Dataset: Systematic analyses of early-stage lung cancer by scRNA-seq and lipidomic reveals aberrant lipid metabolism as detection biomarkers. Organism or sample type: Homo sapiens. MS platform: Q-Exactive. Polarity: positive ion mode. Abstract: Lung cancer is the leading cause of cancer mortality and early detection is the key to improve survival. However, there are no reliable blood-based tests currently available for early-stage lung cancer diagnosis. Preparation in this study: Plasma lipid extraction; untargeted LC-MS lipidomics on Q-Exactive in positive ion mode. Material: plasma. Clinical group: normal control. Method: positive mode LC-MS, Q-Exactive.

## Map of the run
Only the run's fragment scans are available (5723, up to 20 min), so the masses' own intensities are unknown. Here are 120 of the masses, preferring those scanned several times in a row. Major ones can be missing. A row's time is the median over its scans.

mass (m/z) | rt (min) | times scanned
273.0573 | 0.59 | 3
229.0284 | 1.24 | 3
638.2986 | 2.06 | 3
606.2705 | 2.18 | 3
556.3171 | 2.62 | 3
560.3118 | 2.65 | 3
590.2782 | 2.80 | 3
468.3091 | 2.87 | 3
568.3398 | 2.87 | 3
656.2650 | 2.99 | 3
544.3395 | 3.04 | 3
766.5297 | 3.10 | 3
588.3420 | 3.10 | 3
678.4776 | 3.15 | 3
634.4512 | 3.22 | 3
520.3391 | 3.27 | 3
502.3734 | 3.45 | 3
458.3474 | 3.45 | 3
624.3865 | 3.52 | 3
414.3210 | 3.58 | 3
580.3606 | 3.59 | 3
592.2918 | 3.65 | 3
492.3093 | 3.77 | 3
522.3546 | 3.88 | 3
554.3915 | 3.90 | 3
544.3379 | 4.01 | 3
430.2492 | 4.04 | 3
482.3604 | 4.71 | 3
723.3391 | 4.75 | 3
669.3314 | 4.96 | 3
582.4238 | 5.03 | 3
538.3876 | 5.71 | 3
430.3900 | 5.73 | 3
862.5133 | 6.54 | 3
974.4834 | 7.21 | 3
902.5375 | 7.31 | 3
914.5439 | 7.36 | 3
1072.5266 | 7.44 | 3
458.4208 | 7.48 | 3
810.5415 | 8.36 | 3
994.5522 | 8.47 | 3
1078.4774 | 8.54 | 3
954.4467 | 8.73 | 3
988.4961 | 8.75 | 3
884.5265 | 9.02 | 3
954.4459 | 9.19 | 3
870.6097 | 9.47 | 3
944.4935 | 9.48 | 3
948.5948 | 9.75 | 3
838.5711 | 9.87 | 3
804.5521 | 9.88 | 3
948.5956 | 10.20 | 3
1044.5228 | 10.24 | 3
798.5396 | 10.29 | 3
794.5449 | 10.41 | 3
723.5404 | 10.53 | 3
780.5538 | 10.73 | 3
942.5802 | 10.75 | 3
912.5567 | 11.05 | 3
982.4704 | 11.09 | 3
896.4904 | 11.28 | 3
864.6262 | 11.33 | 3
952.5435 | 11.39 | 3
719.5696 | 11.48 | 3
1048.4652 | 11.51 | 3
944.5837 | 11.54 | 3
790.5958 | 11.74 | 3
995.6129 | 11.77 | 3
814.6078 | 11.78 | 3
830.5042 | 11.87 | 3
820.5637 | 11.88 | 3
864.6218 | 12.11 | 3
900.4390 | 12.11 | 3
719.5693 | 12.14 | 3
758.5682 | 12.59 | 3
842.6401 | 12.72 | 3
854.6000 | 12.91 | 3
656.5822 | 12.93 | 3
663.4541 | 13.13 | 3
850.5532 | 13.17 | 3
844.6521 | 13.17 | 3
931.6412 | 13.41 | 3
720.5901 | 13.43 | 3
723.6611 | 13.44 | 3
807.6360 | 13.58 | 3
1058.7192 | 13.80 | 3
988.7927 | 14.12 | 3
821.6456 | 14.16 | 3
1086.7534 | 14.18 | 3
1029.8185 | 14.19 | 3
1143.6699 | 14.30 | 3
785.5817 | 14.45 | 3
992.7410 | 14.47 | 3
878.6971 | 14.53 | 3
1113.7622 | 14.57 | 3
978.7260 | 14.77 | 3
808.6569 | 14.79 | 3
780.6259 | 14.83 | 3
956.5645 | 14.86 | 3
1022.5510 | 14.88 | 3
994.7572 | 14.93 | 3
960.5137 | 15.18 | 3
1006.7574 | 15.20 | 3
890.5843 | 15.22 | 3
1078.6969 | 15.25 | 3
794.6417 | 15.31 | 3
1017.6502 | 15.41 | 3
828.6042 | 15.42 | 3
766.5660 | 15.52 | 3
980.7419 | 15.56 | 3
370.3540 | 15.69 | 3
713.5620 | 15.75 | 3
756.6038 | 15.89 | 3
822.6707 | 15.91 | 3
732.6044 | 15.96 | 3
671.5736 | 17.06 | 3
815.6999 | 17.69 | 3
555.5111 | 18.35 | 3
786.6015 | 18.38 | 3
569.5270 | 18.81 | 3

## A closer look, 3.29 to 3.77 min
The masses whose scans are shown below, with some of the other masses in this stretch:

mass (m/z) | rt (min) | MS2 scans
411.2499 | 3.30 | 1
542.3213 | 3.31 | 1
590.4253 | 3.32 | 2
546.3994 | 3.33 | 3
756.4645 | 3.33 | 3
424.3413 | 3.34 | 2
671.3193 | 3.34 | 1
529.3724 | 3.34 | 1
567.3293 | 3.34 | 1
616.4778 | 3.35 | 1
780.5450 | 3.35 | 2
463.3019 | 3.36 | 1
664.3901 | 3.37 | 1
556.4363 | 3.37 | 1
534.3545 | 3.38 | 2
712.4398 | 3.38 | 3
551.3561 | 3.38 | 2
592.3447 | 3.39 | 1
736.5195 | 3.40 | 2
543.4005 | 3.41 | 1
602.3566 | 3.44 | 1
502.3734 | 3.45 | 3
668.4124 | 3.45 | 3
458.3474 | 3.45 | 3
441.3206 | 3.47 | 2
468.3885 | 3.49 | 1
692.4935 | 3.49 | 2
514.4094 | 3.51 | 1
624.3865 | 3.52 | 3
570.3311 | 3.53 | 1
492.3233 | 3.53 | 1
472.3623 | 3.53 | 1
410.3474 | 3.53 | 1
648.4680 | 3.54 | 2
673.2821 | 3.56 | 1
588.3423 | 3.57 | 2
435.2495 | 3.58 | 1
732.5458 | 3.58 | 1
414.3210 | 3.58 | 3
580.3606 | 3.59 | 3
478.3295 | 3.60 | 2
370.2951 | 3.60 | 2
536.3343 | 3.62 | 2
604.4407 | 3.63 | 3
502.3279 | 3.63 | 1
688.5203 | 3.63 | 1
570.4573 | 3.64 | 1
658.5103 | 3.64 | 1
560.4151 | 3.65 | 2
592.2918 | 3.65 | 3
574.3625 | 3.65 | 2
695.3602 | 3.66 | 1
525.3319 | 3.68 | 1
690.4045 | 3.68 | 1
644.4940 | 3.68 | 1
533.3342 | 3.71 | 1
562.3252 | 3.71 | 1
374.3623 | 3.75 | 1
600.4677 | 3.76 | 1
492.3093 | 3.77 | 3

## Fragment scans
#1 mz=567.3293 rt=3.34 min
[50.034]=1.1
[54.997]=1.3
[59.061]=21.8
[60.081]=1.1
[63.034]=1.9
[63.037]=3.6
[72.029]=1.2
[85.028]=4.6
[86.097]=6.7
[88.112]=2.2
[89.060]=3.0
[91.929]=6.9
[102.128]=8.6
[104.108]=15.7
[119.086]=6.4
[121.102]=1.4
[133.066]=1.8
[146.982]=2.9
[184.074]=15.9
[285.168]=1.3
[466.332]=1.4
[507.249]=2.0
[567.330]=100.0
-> Low-mass fragments fit 121.102 C9H13+, 119.086 C9H11+, 104.108 C5H14NO+, 102.128 C6H16N+, 89.060 C4H9O2+, 88.112 C5H14N+, 86.097 C5H12N+, 85.028 C4H5O2+, 59.061 C2H7N2+. No formula scored well. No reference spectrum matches.

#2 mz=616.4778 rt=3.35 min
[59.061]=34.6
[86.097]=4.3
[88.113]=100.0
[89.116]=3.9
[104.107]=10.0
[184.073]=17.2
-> Low-mass fragments fit 104.107 C5H14NO+, 88.113 C5H14N+, 59.061 C2H7N2+. No formula scored well. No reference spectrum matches.

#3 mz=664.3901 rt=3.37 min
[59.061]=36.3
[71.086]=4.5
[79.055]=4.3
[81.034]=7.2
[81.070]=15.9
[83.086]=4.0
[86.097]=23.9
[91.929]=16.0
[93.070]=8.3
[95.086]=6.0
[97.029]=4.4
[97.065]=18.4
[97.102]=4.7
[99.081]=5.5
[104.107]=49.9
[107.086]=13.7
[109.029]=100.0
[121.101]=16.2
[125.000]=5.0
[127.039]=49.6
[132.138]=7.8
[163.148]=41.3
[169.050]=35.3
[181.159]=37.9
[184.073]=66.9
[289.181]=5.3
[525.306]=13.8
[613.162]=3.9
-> Low-mass fragments fit 163.148 C12H19+, 132.138 C7H18NO+, 121.101 C9H13+, 107.086 C8H11+, 104.107 C5H14NO+, 95.086 C7H11+, 93.070 C7H9+, 86.097 C5H12N+, 81.070 C6H9+, 81.034 C5H5O+, 59.061 C2H7N2+. No formula scored well. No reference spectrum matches.

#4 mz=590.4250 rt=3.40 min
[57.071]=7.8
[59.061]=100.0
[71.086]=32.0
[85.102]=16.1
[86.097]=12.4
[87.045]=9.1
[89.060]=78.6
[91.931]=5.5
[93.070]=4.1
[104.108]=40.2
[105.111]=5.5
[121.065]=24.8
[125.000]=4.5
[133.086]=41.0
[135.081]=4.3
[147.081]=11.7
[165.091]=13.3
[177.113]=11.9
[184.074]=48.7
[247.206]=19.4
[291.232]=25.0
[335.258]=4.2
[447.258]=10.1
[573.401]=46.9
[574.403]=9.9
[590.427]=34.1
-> Mass differences fit NH3 to 573.401. Low-mass fragments fit 104.108 C5H14NO+, 89.060 C4H9O2+, 87.045 C4H7O2+, 86.097 C5H12N+, 85.102 C6H13+, 71.086 C5H11+, 59.061 C2H7N2+, 57.071 C4H9+. No formula scored well. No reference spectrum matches.

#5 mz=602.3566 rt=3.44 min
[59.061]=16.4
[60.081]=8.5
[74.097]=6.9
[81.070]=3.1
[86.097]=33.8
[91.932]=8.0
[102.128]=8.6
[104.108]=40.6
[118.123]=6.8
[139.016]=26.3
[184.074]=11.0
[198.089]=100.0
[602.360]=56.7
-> Low-mass fragments fit 118.123 C6H16NO+, 104.108 C5H14NO+, 102.128 C6H16N+, 86.097 C5H12N+, 74.097 C4H12N+, 60.081 C3H10N+, 59.061 C2H7N2+. No formula scored well. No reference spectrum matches.

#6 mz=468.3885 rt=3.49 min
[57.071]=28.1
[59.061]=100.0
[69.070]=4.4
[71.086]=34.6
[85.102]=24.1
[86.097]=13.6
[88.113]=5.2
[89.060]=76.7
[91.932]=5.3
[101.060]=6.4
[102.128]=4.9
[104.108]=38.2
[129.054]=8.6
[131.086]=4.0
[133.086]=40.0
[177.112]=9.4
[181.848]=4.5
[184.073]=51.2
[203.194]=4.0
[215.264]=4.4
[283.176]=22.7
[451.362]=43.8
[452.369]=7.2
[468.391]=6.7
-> Mass differences fit NH3 to 451.362. Low-mass fragments fit 104.108 C5H14NO+, 89.060 C4H9O2+, 88.113 C5H14N+, 86.097 C5H12N+, 85.102 C6H13+, 71.086 C5H11+, 59.061 C2H7N2+, 57.071 C4H9+. No formula scored well. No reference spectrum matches.

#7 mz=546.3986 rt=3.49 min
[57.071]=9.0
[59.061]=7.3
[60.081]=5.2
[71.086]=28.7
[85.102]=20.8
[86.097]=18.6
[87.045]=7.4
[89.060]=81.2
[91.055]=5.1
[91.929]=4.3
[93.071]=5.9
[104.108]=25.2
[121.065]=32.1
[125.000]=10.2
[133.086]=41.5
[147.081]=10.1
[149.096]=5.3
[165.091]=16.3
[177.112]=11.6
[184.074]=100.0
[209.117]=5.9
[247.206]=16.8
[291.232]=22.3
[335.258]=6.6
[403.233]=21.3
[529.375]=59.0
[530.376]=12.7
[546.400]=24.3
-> Mass differences fit NH3 to 529.375. Low-mass fragments fit 104.108 C5H14NO+, 93.071 C7H9+, 91.055 C7H7+, 89.060 C4H9O2+, 87.045 C4H7O2+, 86.097 C5H12N+, 85.102 C6H13+, 71.086 C5H11+, 60.081 C3H10N+, 59.061 C2H7N2+, 57.071 C4H9+. No formula scored well. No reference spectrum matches.

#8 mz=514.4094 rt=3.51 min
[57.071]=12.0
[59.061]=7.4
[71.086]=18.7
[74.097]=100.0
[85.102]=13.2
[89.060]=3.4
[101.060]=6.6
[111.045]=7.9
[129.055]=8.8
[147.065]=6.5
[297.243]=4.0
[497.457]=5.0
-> Tentative formulas, best first: C29H56NO6+ 0.75. If C29H56NO6+: assigned product ions: 297.243 C18H33O3+, 147.065 C6H11O4+, 129.055 C6H9O3+, 111.045 C6H7O2+, 101.060 C5H9O2+, 85.102 C6H13+, 71.086 C5H11+, 57.071 C4H9+. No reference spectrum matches.

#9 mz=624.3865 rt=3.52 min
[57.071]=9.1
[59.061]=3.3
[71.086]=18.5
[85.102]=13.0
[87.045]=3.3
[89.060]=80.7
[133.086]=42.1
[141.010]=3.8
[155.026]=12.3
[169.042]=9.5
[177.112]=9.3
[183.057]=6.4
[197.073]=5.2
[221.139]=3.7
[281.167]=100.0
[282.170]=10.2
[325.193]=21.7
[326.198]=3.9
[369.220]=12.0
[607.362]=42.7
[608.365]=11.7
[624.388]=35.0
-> Mass differences fit NH3 to 607.362. Low-mass fragments fit 89.060 C4H9O2+, 85.102 C6H13+, 71.086 C5H11+, 57.071 C4H9+. No formula scored well. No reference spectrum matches.

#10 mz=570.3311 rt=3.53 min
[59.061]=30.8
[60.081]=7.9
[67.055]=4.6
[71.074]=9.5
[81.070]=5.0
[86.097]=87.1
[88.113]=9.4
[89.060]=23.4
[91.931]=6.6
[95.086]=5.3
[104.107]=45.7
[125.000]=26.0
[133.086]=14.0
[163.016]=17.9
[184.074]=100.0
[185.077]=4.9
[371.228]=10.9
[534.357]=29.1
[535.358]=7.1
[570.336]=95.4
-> Mass differences fit HCl to 534.357. Low-mass fragments fit 104.107 C5H14NO+, 95.086 C7H11+, 89.060 C4H9O2+, 88.113 C5H14N+, 86.097 C5H12N+, 81.070 C6H9+, 60.081 C3H10N+, 59.061 C2H7N2+. No formula scored well. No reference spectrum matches.

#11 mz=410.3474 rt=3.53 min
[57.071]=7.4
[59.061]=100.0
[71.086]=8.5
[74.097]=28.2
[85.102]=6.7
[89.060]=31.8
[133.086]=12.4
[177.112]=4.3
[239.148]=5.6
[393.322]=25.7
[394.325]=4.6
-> Ion formula C21H48NO6+; adduct and structure open. Much of the strong signal is not assigned to this ion.

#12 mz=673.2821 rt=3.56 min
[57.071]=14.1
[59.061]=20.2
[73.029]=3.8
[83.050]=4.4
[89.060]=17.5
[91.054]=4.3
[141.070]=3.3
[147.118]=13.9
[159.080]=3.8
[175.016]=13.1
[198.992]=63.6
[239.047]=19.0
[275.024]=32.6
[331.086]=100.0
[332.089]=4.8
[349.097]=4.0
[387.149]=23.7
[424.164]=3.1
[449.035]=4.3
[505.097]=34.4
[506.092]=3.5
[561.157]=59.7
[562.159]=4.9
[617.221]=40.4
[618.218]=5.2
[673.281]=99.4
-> Mass differences fit C4H8 to 617.221. Low-mass fragments fit 147.118 C11H15+, 89.060 C4H9O2+, 59.061 C2H7N2+, 57.071 C4H9+. No formula scored well. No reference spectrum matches.

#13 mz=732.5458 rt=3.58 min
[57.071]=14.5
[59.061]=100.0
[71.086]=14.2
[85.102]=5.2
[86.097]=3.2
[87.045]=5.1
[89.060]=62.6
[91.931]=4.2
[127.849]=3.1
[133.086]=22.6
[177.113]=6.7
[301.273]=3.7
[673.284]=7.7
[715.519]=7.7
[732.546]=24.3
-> Ion formula C36H78NO13+; adduct and structure open. Estimated probability 0.92.
Peak formulas, by exact mass: m/z 732.546 precursor; m/z 715.519 C36H75O13+ (loss of NH3); m/z 177.113 C8H17O4+; m/z 133.086 C6H13O3+; m/z 89.060 C4H9O2+; m/z 87.045 C4H7O2+; m/z 85.102 C6H13+; m/z 71.086 C5H11+; m/z 57.071 C4H9+

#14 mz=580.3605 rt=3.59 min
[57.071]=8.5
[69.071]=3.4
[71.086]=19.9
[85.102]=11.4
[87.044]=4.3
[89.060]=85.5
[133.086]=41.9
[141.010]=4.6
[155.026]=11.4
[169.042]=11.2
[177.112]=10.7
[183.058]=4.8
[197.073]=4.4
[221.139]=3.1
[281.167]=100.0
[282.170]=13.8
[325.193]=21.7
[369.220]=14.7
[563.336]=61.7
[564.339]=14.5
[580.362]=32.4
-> Best ion formula, uncertain: C28H55NO9P+. This scan alone may not settle the call. Estimated probability 0.73.
Peak formulas, by exact mass: m/z 580.362 precursor; m/z 563.336 C28H52O9P+ (loss of NH3); m/z 177.112 C8H17O4+; m/z 133.086 C6H13O3+; m/z 89.060 C4H9O2+; m/z 87.044 C4H7O2+; m/z 85.102 C6H13+; m/z 71.086 C5H11+; m/z 57.071 C4H9+

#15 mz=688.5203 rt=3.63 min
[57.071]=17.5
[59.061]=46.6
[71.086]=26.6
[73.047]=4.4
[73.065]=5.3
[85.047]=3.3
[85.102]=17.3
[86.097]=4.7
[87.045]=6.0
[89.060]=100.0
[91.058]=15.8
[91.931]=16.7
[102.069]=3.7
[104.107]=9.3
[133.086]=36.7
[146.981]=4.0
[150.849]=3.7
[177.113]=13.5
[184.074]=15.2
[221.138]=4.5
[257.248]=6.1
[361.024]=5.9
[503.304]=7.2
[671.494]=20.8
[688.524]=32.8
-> [M+NH4]+ of C34H70O12; a weak lead is CCCCCCCCCCCCOCCOCCOCCOCCOCCOCCOCCOCCOCCOCCOCCO or something close to it. Estimated probability 0.51.
Peak formulas, by exact mass: m/z 688.524 precursor; m/z 671.494 C34H71O12+ (loss of NH3); m/z 257.248 C16H33O2+; m/z 221.138 C10H21O5+; m/z 177.113 C8H17O4+; m/z 133.086 C6H13O3+; m/z 89.060 C4H9O2+; m/z 87.045 C4H7O2+; m/z 85.102 C6H13+; m/z 73.065 C4H9O+; m/z 71.086 C5H11+; m/z 57.071 C4H9+

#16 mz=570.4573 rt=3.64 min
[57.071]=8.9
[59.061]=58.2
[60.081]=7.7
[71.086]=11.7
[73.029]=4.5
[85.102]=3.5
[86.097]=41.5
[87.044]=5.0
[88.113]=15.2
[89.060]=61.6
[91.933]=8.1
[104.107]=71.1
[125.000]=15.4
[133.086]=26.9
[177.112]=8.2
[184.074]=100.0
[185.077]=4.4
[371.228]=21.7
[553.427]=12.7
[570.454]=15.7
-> Low-mass fragments fit 104.107 C5H14NO+, 89.060 C4H9O2+, 88.113 C5H14N+, 86.097 C5H12N+, 71.086 C5H11+, 60.081 C3H10N+, 59.061 C2H7N2+, 57.071 C4H9+. No formula scored well. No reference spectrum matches.

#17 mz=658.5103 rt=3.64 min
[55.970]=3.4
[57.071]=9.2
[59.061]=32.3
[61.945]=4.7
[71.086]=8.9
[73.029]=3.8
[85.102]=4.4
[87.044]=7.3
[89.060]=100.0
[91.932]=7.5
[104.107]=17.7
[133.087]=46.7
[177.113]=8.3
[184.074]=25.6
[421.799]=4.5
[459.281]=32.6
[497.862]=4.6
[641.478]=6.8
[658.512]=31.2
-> Likely formula C33H68O11 ([M+NH4]+, ion C33H72NO11+). Estimated probability 0.74.
Peak formulas, by exact mass: m/z 658.512 precursor; m/z 459.281 C20H43O11+; m/z 177.113 C8H17O4+; m/z 133.087 C6H13O3+; m/z 89.060 C4H9O2+; m/z 87.044 C4H7O2+; m/z 85.102 C6H13+; m/z 71.086 C5H11+; m/z 57.071 C4H9+
Possible structures for C33H68O11 [M+NH4]+ (probability): 0.11 C13-Alcohol-10-ethoxylate, CCCCCCCCCCCCCOCCOCCOCCOCCOCCOCCOCCOCCOCCOCCO; 0.11 CCCCCCCCCCCC(C)OCCOCCOCCOCCOCCOCCOCCOCCOCCOCCO; 0.05 CC(C)CCCCCCCCCCOCCOCCOCCOCCOCCOCCOCCOCCOCCOCCO; 0.73 not listed

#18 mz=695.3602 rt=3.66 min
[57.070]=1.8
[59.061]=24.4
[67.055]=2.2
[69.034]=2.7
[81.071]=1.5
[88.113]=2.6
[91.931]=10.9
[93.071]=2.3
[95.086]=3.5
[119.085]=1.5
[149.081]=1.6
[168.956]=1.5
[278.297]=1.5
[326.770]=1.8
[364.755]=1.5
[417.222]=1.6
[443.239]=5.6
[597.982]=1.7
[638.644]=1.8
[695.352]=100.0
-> Low-mass fragments fit 95.086 C7H11+, 93.071 C7H9+, 88.113 C5H14N+, 81.071 C6H9+, 69.034 C4H5O+, 67.055 C5H7+, 59.061 C2H7N2+, 57.070 C4H9+. No formula scored well. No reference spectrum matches.

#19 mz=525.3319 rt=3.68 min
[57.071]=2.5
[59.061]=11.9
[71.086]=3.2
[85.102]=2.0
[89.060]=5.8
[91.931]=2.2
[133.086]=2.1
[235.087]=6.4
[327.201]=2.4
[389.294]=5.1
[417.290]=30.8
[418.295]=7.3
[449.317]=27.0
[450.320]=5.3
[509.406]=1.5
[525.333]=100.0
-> Low-mass fragments fit 89.060 C4H9O2+, 85.102 C6H13+, 71.086 C5H11+, 59.061 C2H7N2+, 57.071 C4H9+. Tentative formulas, best first: C31H45N2O5+ 0.20. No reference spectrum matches.

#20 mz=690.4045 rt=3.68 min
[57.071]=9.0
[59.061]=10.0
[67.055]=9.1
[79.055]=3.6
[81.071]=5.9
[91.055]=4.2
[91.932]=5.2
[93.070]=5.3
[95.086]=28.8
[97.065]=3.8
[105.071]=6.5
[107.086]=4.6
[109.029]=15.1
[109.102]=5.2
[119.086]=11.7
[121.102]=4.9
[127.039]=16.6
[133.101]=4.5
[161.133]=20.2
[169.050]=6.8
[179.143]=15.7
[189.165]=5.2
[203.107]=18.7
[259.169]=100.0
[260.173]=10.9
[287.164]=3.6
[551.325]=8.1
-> Low-mass fragments fit 161.133 C12H17+, 119.086 C9H11+, 109.102 C8H13+, 105.071 C8H9+, 95.086 C7H11+, 93.070 C7H9+, 81.071 C6H9+, 67.055 C5H7+, 59.061 C2H7N2+, 57.071 C4H9+. No formula scored well. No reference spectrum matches.

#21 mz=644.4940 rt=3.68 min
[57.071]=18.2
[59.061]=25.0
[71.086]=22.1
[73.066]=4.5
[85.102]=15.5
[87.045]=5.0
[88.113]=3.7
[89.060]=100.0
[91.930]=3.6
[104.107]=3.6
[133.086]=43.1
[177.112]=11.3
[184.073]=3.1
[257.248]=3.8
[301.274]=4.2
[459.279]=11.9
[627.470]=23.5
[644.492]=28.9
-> [M+NH4]+ of C32H66O11; a weak lead is CCCCCCCCCCCCOCCOCCOCCOCCOCCOCCOCCOCCOCCOCCO or something close to it. Estimated probability 0.50.
Peak formulas, by exact mass: m/z 644.492 precursor; m/z 627.470 C32H67O11+ (loss of NH3); m/z 459.279 C20H43O11+; m/z 301.274 C18H37O3+; m/z 177.112 C8H17O4+; m/z 133.086 C6H13O3+; m/z 89.060 C4H9O2+; m/z 87.045 C4H7O2+; m/z 85.102 C6H13+; m/z 73.066 C4H9O+; m/z 71.086 C5H11+; m/z 57.071 C4H9+

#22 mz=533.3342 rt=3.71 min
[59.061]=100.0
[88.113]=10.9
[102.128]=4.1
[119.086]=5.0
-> Low-mass fragments fit 119.086 C9H11+, 88.113 C5H14N+, 59.061 C2H7N2+. Tentative formulas, best first: C26H50N2O7P+ 0.10. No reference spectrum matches.

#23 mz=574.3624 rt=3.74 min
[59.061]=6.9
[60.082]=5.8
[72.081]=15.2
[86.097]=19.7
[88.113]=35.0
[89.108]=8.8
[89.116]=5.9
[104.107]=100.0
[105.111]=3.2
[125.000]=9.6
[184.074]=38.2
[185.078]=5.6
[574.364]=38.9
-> Low-mass fragments fit 104.107 C5H14NO+, 89.108 C4H13N2+, 88.113 C5H14N+, 86.097 C5H12N+, 72.081 C4H10N+, 60.082 C3H10N+, 59.061 C2H7N2+. No formula scored well. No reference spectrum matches.

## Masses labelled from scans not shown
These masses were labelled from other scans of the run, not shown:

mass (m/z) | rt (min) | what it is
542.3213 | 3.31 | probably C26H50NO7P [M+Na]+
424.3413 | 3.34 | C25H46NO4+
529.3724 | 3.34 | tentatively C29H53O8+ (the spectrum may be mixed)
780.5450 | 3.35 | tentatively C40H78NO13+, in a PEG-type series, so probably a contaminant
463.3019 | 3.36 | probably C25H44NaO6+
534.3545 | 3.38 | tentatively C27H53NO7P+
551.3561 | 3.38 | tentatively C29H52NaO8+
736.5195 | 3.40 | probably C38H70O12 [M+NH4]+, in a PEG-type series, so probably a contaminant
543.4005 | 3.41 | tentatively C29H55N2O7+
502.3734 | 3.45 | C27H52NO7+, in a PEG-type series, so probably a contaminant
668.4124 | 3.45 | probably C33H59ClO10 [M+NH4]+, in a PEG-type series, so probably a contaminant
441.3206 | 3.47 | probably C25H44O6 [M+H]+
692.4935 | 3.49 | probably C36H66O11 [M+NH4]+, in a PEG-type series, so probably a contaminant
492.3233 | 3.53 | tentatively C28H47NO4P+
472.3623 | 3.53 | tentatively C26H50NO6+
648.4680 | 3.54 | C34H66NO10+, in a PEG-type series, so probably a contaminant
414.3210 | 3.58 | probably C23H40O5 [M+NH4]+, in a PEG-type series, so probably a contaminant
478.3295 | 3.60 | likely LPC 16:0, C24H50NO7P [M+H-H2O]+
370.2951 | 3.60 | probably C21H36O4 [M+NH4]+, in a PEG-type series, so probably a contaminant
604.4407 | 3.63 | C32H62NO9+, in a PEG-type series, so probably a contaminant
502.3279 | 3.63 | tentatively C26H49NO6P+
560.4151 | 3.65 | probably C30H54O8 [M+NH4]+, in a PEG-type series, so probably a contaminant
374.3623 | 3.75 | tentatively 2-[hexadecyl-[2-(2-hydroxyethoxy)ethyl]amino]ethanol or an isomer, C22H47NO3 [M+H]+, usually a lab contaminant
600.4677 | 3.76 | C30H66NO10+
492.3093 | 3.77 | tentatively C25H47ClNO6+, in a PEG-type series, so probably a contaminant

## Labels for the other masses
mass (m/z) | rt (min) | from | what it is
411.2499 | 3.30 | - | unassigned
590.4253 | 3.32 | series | probably an ethoxylated polymer, in a series with steps of C2H4O
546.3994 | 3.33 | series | probably an ethoxylated polymer, in a series with steps of C2H4O
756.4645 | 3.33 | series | probably an ethoxylated polymer, in a series with steps of C2H4O
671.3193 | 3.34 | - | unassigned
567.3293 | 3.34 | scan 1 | unassigned
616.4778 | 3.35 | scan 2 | unassigned
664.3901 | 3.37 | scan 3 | unassigned
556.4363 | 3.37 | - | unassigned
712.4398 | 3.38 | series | probably an ethoxylated polymer, in a series with steps of C2H4O
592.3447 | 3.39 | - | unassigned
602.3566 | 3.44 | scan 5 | unassigned
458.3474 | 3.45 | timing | probably [M+NH4]+ of the molecule that gives 441.3206 (C25H44O6)
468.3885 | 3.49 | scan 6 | unassigned
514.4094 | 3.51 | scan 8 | unassigned
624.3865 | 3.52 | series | probably an ethoxylated polymer, in a series with steps of C2H4O
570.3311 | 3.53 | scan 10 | unassigned
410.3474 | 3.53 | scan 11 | probably C21H48NO6+ (the spectrum may be mixed)
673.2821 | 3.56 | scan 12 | unassigned
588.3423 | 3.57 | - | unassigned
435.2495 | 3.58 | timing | probably [M+K]+ of the molecule that gives 414.3210 (C23H40O5), in a PEG-type series, so probably a contaminant
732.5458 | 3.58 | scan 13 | C36H78NO13+
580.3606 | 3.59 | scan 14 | tentatively C28H55NO9P+, in a PEG-type series, so probably a contaminant
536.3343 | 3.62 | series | probably an ethoxylated polymer, in a series with steps of C2H4O
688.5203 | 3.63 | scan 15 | tentatively CCCCCCCCCCCCOCCOCCOCCOCCOCCOCCOCCOCCOCCOCCOCCO or an isomer, C34H70O12 [M+NH4]+, usually a lab contaminant
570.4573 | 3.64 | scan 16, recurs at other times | unassigned (perhaps background, or a peak's tail)
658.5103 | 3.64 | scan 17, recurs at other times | probably C33H68O11 [M+NH4]+ (perhaps background, or a peak's tail)
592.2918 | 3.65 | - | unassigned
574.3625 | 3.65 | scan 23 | unassigned
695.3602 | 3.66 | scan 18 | unassigned
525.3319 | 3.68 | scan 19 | unassigned
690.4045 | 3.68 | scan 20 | unassigned
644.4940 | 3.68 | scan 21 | tentatively CCCCCCCCCCCCOCCOCCOCCOCCOCCOCCOCCOCCOCCOCCO or an isomer, C32H66O11 [M+NH4]+, usually a lab contaminant
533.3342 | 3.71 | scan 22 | unassigned
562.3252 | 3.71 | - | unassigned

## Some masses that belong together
- At 3.47 min, 2 masses probably come from one molecule, C25H44O6: 441.3206 [M+H]+ and 458.3474 [M+NH4]+.
- At 3.58 min, 2 masses probably come from one molecule, C23H40O5, in a PEG-type series, so probably a contaminant: 414.3210 [M+NH4]+ and 435.2495 [M+K]+.